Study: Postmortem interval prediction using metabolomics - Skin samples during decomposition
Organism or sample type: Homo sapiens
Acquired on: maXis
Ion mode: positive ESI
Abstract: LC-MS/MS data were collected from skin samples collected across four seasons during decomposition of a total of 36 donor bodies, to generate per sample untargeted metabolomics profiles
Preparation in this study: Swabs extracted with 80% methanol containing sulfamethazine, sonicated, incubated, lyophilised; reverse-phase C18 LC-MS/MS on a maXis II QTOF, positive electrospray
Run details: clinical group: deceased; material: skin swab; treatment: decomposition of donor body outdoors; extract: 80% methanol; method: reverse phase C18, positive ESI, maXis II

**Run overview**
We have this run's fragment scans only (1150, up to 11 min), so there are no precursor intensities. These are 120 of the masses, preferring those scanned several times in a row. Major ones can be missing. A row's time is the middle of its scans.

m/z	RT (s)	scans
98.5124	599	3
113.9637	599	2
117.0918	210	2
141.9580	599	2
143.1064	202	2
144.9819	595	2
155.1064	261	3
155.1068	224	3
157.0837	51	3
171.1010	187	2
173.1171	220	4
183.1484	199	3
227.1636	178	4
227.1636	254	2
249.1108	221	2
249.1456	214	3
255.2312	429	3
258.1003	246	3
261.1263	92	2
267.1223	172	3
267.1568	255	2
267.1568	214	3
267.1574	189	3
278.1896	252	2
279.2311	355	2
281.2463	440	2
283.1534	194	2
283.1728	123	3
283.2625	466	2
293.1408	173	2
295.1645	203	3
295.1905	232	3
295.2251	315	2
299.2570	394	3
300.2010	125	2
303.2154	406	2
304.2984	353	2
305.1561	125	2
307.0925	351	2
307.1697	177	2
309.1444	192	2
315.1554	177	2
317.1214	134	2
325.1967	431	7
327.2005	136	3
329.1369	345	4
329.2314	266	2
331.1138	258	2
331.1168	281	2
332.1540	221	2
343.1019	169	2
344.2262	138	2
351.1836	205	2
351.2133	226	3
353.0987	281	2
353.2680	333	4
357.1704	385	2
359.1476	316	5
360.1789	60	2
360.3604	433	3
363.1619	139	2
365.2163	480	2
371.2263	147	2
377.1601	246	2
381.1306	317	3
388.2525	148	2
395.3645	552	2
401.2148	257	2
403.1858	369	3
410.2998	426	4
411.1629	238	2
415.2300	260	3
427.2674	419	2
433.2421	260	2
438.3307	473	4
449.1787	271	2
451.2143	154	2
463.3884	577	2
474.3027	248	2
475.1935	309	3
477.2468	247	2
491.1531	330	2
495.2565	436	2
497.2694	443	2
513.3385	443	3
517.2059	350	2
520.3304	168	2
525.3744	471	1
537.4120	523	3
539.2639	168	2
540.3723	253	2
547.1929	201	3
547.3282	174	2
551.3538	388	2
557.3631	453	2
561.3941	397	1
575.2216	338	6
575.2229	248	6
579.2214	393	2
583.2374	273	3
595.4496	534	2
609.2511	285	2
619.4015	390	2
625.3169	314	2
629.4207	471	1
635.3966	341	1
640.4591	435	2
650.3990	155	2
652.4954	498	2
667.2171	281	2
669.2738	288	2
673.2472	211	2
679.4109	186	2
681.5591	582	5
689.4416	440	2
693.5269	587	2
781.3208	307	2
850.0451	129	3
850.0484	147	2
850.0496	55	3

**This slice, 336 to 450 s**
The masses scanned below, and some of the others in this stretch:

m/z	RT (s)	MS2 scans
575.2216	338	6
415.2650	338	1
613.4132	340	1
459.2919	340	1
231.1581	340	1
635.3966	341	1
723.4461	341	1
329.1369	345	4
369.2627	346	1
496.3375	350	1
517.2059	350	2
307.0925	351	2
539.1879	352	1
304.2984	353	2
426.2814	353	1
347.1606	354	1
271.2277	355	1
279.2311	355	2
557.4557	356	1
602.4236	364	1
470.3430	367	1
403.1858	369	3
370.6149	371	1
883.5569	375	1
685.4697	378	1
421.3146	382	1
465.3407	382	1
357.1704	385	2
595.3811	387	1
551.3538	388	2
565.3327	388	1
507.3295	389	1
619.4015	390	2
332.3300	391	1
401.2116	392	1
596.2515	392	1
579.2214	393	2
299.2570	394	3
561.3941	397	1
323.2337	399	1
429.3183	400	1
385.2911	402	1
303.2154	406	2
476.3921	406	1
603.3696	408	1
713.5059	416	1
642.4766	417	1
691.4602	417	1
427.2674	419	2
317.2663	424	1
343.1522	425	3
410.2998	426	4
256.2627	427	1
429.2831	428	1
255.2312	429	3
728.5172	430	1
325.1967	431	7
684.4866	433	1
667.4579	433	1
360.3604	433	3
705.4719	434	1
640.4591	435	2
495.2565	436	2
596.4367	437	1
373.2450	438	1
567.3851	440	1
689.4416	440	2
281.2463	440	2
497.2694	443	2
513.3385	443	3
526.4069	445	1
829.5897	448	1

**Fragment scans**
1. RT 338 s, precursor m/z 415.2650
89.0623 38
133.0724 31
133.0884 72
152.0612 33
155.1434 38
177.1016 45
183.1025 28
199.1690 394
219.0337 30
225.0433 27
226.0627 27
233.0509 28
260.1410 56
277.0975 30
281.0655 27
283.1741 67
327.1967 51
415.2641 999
C20H40NaO7+; most likely C20H40O7 as [M+Na]+. No structure assigned. Likely class: Fatty Acyls. Another ion of the same compound would help confirm this.
Peak formulas, by exact mass:
  415.2641 C20H40NaO7+ (precursor)
  283.1741 C12H27O7+
  199.1690 C12H23O2+
  183.1025 C10H15O3+
  155.1434 C10H19O+

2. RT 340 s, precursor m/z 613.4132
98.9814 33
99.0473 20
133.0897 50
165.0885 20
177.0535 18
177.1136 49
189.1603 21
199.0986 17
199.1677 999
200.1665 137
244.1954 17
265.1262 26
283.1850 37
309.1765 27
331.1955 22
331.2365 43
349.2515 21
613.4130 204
[M+H]+ of C30H60O12; best candidate, uncertain: CCCCCCCCCC(=O)OCCOCCOCCOCCOCCOCCOCCOCCOCCOCCO. Likely class: Fatty Acyls. This scan alone may not settle the call.
Peak formulas, by exact mass:
  613.4130 C30H61O12+ (precursor)
  199.1677 C12H23O2+
  177.1136 C8H17O4+
Structure candidates for C30H60O12 [M+H]+, most likely first:
  CCCCCCCCCC(=O)OCCOCCOCCOCCOCCOCCOCCOCCOCCOCCO 63%
  not listed 37%

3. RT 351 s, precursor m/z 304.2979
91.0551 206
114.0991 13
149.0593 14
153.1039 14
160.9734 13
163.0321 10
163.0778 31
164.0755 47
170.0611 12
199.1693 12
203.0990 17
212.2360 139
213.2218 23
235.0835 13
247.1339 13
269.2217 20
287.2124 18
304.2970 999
Composition C21H38N+; not identified further. Likely class: Benzene and substituted derivatives.
Peak formulas, by exact mass:
  304.2970 C21H38N+ (precursor)
  212.2360 C14H30N+
  91.0551 C7H7+

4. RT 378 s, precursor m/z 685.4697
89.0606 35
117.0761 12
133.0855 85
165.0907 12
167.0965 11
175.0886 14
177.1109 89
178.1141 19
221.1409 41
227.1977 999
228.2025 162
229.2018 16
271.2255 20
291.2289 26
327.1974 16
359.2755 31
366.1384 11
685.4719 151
Composition C34H69O13+; not identified further. Some main peaks are unassigned, so the spectrum may be mixed.

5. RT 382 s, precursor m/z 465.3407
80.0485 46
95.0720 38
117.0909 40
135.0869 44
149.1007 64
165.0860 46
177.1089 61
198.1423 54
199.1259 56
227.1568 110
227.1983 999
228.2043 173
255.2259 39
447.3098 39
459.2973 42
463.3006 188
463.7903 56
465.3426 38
Tentative composition C24H49O8+. Another ion of the same compound would help confirm this.
Peak formulas, by exact mass:
  465.3426 C24H49O8+ (precursor)
  227.1983 C14H27O2+
  117.0909 C6H13O2+

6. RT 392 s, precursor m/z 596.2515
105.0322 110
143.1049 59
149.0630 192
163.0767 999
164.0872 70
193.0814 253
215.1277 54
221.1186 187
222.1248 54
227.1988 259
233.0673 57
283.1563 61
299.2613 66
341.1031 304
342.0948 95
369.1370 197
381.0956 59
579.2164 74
Tentative composition C32H38NO10+. This scan alone may not settle the call.
Peak formulas, by exact mass:
  579.2164 C32H35O10+
  381.0956 C21H17O7+
  341.1031 C19H17O6+
  283.1563 C15H23O5+
  233.0673 C9H13O7+
  227.1988 C14H27O2+
  221.1186 C13H17O3+
  215.1277 C11H19O4+
  163.0767 C10H11O2+
  105.0322 C7H5O+

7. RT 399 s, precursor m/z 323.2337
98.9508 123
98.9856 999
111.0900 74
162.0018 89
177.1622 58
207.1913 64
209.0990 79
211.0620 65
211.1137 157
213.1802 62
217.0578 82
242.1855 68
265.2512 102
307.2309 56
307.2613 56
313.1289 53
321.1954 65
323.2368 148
Composition C16H36O4P+; not identified further. Likely class: Organic phosphoric acids and derivatives.
Peak formulas, by exact mass:
  323.2368 C16H36O4P+ (precursor)
  177.1622 C13H21+
  98.9856 H4O4P+
Structure candidates for C16H35O4P [M+H]+, most likely first:
  Bis(2-ethylhexyl) phosphate, CCCCC(CC)COP(=O)(O)OCC(CC)CCCC 21%
  dioctyl hydrogen phosphate, CCCCCCCCOP(=O)(O)OCCCCCCCC 5%
  not listed 74%

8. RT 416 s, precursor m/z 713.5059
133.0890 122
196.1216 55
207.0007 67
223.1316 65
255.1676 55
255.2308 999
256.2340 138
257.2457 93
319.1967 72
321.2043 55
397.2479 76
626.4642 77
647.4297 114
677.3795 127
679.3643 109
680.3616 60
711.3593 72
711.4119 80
[M+H]+ of C36H72O13; a weak lead is CCCCCCCCCCCCCC(=O)OCCOCCOCCOCCOCCOCCOCCOCCOCCOCCOCCO or something close to it. This scan alone may not settle the call.
Peak formulas, by exact mass:
  647.4297 C34H63O11+
  397.2479 C18H37O9+
  321.2043 C19H29O4+
  257.2457 C16H33O2+
  255.2308 C16H31O2+
  223.1316 C13H19O3+

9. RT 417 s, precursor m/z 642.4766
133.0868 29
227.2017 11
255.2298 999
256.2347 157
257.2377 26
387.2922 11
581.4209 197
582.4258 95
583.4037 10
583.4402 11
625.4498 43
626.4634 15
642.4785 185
Likely CCCCCCCCCCCCCC(=O)OCCOCCOCCOCCOCCOCCOCCOCCOCCO or a close isomer (C32H64O11, [M+NH4]+). Likely class: Fatty Acyls.
Peak formulas, by exact mass:
  642.4785 C32H68NO11+ (precursor)
  625.4498 C32H65O11+
  581.4209 C30H61O10+
  255.2298 C16H31O2+

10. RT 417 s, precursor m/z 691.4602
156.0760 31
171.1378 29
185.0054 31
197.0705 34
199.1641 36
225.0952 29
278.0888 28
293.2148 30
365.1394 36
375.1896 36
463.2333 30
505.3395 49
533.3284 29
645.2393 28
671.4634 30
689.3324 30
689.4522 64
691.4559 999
Composition C34H68NaO12+; not identified further. Another ion of the same compound would help confirm this.

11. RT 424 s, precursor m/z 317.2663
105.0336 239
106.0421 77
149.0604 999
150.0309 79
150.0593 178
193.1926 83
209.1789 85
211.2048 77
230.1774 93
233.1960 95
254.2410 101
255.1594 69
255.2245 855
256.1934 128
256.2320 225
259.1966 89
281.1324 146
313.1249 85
Tentative composition C18H37O4+. This scan alone may not settle the call. Some main peaks are unassigned, so the spectrum may be mixed.

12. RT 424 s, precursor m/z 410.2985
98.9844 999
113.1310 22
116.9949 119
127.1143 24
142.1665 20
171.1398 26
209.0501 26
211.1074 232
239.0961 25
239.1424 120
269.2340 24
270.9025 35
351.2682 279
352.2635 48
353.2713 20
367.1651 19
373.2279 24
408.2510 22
C20H45NO5P+; most likely C20H41O5P as [M+NH4]+. No structure assigned. Likely class: Organic phosphoric acids and derivatives.
Peak formulas, by exact mass:
  352.2635 C17H39NO4P+
  351.2682 C18H40O4P+
  239.1424 C10H24O4P+
  211.1074 C8H20O4P+
  98.9844 H4O4P+
Structure candidates for C20H41O5P [M+NH4]+, most likely first:
  CCCCCCCCCCOP(=O)(OCCCCCCCC)OC(C)=O (in silico) 14%
  not listed 86%

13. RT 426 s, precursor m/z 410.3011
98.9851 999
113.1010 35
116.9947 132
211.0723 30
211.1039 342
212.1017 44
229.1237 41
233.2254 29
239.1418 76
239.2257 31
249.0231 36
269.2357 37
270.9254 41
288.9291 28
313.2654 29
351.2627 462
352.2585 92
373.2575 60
C20H45NO5P+; most likely C20H41O5P as [M+NH4]+. No structure assigned. Likely class: Organic phosphoric acids and derivatives.
Peak formulas, by exact mass:
  352.2585 C17H39NO4P+
  351.2627 C18H40O4P+
  239.1418 C10H24O4P+
  98.9851 H4O4P+
Structure candidates for C20H41O5P [M+NH4]+, most likely first:
  CCCCCCCCCCOP(=O)(OCCCCCCCC)OC(C)=O (in silico) 14%
  not listed 86%

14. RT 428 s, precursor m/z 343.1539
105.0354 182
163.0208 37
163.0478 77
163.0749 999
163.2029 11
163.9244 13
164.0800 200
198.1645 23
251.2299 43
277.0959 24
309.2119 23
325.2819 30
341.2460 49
Likely Di(propylene glycol) dibenzoate, CC(COCC(C)OC(=O)c1ccccc1)OC(=O)c1ccccc1 or a close isomer (C20H22O5, [M+H]+). Likely class: Benzene and substituted derivatives. This scan alone may not settle the call.
Peak formulas, by exact mass:
  163.0749 C10H11O2+
Structure candidates for C20H22O5 [M+H]+, most likely first:
  Di(propylene glycol) dibenzoate, CC(COCC(C)OC(=O)c1ccccc1)OC(=O)c1ccccc1 39%
  2-(2-benzoyloxypropoxy)propyl benzoate, CC(COC(=O)c1ccccc1)OCC(C)OC(=O)c1ccccc1 9%
  3-(3-benzoyloxypropoxy)propyl benzoate, O=C(OCCCOCCCOC(=O)c1ccccc1)c1ccccc1 8%
  2-(1-benzoyloxypropan-2-yloxy)propyl benzoate, CC(COC(=O)c1ccccc1)OC(C)COC(=O)c1ccccc1 7%
  not listed 37%

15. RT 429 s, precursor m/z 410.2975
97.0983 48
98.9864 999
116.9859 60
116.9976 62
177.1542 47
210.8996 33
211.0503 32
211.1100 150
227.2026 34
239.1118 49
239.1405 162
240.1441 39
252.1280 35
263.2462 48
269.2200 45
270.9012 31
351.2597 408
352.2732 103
Tentative composition C20H45NO5P+. This scan alone may not settle the call.
Peak formulas, by exact mass:
  239.1405 C10H24O4P+

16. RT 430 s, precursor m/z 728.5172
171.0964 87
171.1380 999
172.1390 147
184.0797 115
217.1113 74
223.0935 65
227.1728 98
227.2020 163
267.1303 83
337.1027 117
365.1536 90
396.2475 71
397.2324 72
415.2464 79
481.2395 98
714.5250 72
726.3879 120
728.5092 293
Unknown.

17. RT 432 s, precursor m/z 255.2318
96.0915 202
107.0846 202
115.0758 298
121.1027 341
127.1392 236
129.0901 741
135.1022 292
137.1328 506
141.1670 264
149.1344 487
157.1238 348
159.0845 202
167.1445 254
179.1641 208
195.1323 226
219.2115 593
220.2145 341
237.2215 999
Ranked ion formulas (unconfirmed): C16H31O2+ 0.89. Under C16H31O2+: assigned ions: 237.2215 C16H29O+, 219.2115 C16H27+, 167.1445 C11H19O+, 157.1238 C9H17O2+, 137.1328 C10H17+, 129.0901 C7H13O2+, 121.1027 C9H13+, 115.0758 C6H11O2+, 107.0846 C8H11+. Losses from the precursor: H2O to 237.2215, 2 H2O to 219.2115.

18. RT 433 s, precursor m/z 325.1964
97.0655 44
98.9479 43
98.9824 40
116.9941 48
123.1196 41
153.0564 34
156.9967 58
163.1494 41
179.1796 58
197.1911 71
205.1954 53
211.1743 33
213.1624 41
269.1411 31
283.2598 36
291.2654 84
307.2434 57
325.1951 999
Tentative composition C16H30NaO5+. Another ion of the same compound would help confirm this.

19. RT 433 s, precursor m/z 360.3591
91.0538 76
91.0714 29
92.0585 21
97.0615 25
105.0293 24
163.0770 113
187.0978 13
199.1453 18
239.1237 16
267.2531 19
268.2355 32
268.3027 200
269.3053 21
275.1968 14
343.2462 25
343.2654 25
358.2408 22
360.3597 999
Likely Cetalkonium, CCCCCCCCCCCCCCCC[N+](C)(C)Cc1ccccc1 or a close isomer (C25H46N, [M]+).

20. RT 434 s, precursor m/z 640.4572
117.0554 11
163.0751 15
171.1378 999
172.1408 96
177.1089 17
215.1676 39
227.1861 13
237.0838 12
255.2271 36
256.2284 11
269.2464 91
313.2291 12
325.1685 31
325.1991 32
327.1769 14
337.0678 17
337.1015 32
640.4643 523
C32H66NO11+; most likely C32H62O11 as [M+NH4]+. No structure assigned. Likely class: Fatty Acyls.
Peak formulas, by exact mass:
  640.4643 C32H66NO11+ (precursor)
  269.2464 C17H33O2+
  171.1378 C10H19O2+
Structure candidates for C32H62O11 [M+NH4]+, most likely first:
  CCCCCCCC(=O)OCCOCCOCCOCCOCCOCCOCCOCCOC(=O)CCCCCCC 49%
  CCCCCCCC(=O)OCCOCCOCCOCCOCCOCCOCCOCCOC(=O)C(CC)CCCC 5%
  not listed 46%

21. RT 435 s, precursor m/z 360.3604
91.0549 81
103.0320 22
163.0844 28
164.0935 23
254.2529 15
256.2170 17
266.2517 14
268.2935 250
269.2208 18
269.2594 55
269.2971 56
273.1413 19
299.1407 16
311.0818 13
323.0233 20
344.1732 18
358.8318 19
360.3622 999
Tentative composition C25H46N+. This scan alone may not settle the call.

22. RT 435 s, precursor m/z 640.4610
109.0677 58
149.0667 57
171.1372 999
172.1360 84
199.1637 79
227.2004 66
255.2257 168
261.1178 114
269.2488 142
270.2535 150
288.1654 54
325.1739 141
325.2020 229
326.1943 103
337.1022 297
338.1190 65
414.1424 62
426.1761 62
C32H66NO11+; most likely C32H62O11 as [M+NH4]+. No structure assigned. Likely class: Fatty Acyls. This scan alone may not settle the call.
Peak formulas, by exact mass:
  326.1943 C17H28NO5+
  325.2020 C18H29O5+
  269.2488 C17H33O2+
  227.2004 C14H27O2+
  171.1372 C10H19O2+
Structure candidates for C32H62O11 [M+NH4]+, most likely first:
  CCCCCCCC(=O)OCCOCCOCCOCCOCCOCCOCCOCCOC(=O)CCCCCCC 39%
  CCCCCCCC(=O)OCCOCCOCCOCCOCCOCCOCCOCCOC(=O)C(CC)CCCC 4%
  not listed 57%

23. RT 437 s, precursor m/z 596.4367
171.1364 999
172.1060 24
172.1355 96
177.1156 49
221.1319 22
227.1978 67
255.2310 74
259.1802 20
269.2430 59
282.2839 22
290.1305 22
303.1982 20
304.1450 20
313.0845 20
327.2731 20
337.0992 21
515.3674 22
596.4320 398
Tentative composition C30H62NO10+.
Peak formulas, by exact mass:
  596.4320 C30H62NO10+ (precursor)
  255.2310 C16H31O2+
  171.1364 C10H19O2+
Structure candidates for C30H58O10 [M+NH4]+, most likely first:
  CCCCCCCC(=O)OCCOCCOCCOCCOCCOCCOCCOC(=O)CCCCCCC 9%
  CCCCCCCC(=O)OCCOCCOCCOCCOCCOCCOCCOC(=O)C(CC)CCCC 5%
  not listed 86%

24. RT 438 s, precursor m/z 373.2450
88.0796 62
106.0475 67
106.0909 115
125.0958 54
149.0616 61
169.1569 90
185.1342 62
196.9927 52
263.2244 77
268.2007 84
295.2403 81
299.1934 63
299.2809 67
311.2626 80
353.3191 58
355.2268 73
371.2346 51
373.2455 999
Composition C18H39NaO4P+; not identified further. Another ion of the same compound would help confirm this.

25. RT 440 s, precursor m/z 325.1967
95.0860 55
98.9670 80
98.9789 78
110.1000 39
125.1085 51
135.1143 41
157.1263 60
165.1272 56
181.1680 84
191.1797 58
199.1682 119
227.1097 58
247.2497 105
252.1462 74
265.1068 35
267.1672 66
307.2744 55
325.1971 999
Composition C16H30NaO5+; not identified further. Another ion of the same compound would help confirm this.

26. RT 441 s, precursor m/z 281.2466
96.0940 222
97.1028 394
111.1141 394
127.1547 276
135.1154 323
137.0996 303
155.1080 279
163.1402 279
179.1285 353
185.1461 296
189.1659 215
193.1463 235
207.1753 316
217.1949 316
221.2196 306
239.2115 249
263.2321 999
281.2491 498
Tentative composition C18H33O2+. Some main peaks are unassigned, so the spectrum may be mixed.

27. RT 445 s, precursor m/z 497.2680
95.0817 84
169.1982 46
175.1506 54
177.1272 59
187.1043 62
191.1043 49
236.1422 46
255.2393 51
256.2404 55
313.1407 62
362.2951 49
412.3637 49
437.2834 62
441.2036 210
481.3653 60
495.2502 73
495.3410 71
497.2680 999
Tentative composition C28H42NaO4S+.

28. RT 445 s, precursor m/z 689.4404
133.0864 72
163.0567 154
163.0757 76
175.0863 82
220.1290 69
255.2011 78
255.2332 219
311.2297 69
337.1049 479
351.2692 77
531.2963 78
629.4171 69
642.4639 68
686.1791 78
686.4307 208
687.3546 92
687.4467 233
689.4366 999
Losses from the precursor: C2H4O2 to 629.4171.

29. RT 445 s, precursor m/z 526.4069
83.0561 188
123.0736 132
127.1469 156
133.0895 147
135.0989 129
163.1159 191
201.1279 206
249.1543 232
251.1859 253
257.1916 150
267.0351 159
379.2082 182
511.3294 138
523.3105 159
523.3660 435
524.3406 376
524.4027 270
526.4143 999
Tentative composition C30H56NO6+. This scan alone may not settle the call.

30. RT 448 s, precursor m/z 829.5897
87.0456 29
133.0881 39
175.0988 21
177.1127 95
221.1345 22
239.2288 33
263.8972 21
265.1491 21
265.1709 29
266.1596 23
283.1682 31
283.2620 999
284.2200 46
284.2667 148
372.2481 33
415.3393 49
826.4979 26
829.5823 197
Tentative composition C42H85O15+. Another ion of the same compound would help confirm this.
Peak formulas, by exact mass:
  829.5823 C42H85O15+ (precursor)
  283.2620 C18H35O2+
  177.1127 C8H17O4+

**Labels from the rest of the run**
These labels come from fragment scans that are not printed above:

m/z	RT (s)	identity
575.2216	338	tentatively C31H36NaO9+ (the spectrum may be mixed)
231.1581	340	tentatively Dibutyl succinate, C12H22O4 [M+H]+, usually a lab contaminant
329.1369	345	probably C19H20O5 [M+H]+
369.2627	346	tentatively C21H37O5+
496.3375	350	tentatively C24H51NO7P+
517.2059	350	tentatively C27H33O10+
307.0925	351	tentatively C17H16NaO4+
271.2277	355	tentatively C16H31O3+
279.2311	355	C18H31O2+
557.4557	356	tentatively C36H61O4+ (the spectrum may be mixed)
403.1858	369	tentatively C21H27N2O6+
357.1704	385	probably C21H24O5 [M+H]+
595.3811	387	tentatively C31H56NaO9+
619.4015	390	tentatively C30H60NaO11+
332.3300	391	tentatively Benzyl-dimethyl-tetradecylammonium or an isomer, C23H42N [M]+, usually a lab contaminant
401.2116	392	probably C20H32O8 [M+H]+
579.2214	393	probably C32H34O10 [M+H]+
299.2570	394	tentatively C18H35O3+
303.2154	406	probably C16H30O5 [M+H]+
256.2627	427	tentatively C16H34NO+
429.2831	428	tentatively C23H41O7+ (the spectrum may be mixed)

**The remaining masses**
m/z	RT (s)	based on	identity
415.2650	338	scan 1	probably C20H40O7 [M+Na]+, in a PEG-type series, so probably a contaminant
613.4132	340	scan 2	tentatively CCCCCCCCCC(=O)OCCOCCOCCOCCOCCOCCOCCOCCOCCOCCO, C30H60O12 [M+H]+, usually a lab contaminant
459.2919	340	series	probably an ethoxylated polymer, one of a series 44.026 Da apart in neutral mass
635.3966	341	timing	probably [M+Na]+ of the molecule that gives 613.4132 (C30H60O12), usually a lab contaminant
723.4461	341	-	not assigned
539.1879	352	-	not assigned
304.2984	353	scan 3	C21H38N+
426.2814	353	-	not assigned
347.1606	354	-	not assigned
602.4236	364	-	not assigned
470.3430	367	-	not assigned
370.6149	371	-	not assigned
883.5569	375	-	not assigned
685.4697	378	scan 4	probably C34H69O13+ (the spectrum may be mixed)
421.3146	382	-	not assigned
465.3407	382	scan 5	tentatively C24H49O8+
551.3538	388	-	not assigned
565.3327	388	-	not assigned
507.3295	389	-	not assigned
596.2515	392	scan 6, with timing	probably [M+NH4]+ of the molecule that gives 579.2214 (C32H34O10)
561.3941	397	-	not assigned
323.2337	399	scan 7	C16H36O4P+
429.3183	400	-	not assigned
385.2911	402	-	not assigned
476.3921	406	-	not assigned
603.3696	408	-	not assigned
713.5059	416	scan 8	tentatively CCCCCCCCCCCCCC(=O)OCCOCCOCCOCCOCCOCCOCCOCCOCCOCCOCCO or an isomer, C36H72O13 [M+H]+, usually a lab contaminant
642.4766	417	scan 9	likely CCCCCCCCCCCCCC(=O)OCCOCCOCCOCCOCCOCCOCCOCCOCCO or an isomer, C32H64O11 [M+NH4]+, usually a lab contaminant
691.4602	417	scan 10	probably C34H68NaO12+
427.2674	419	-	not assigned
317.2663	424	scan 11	tentatively C18H37O4+ (the spectrum may be mixed)
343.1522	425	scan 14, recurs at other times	likely Di(propylene glycol) dibenzoate or an isomer, C20H22O5 [M+H]+, usually a lab contaminant (perhaps background, or a peak's tail)
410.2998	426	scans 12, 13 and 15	probably C20H41O5P [M+NH4]+
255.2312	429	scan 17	not assigned
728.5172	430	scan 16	not assigned
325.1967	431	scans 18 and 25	tentatively C16H30NaO5+
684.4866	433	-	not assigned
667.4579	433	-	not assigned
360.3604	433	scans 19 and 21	likely Cetalkonium or an isomer, C25H46N [M]+, usually a lab contaminant
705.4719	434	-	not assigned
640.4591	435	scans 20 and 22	probably C32H62O11 [M+NH4]+
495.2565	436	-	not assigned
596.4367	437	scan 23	tentatively C30H62NO10+
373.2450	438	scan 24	probably C18H39NaO4P+
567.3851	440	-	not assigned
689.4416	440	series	probably an ethoxylated polymer, one of a series 44.026 Da apart in neutral mass
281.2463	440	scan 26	tentatively C18H33O2+ (the spectrum may be mixed)
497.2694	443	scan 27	tentatively C28H42NaO4S+
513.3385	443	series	probably an ethoxylated polymer, one of a series 44.026 Da apart in neutral mass
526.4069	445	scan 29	tentatively C30H56NO6+
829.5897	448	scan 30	tentatively C42H85O15+

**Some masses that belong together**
- At 340 s, 2 masses probably come from one molecule, tentatively CCCCCCCCCC(=O)OCCOCCOCCOCCOCCOCCOCCOCCOCCOCCO (C30H60O12), usually a lab contaminant: 613.4132 [M+H]+ and 635.3966 [M+Na]+.
- At 393 s, 2 masses probably come from one molecule, C32H34O10: 579.2214 [M+H]+ and 596.2515 [M+NH4]+.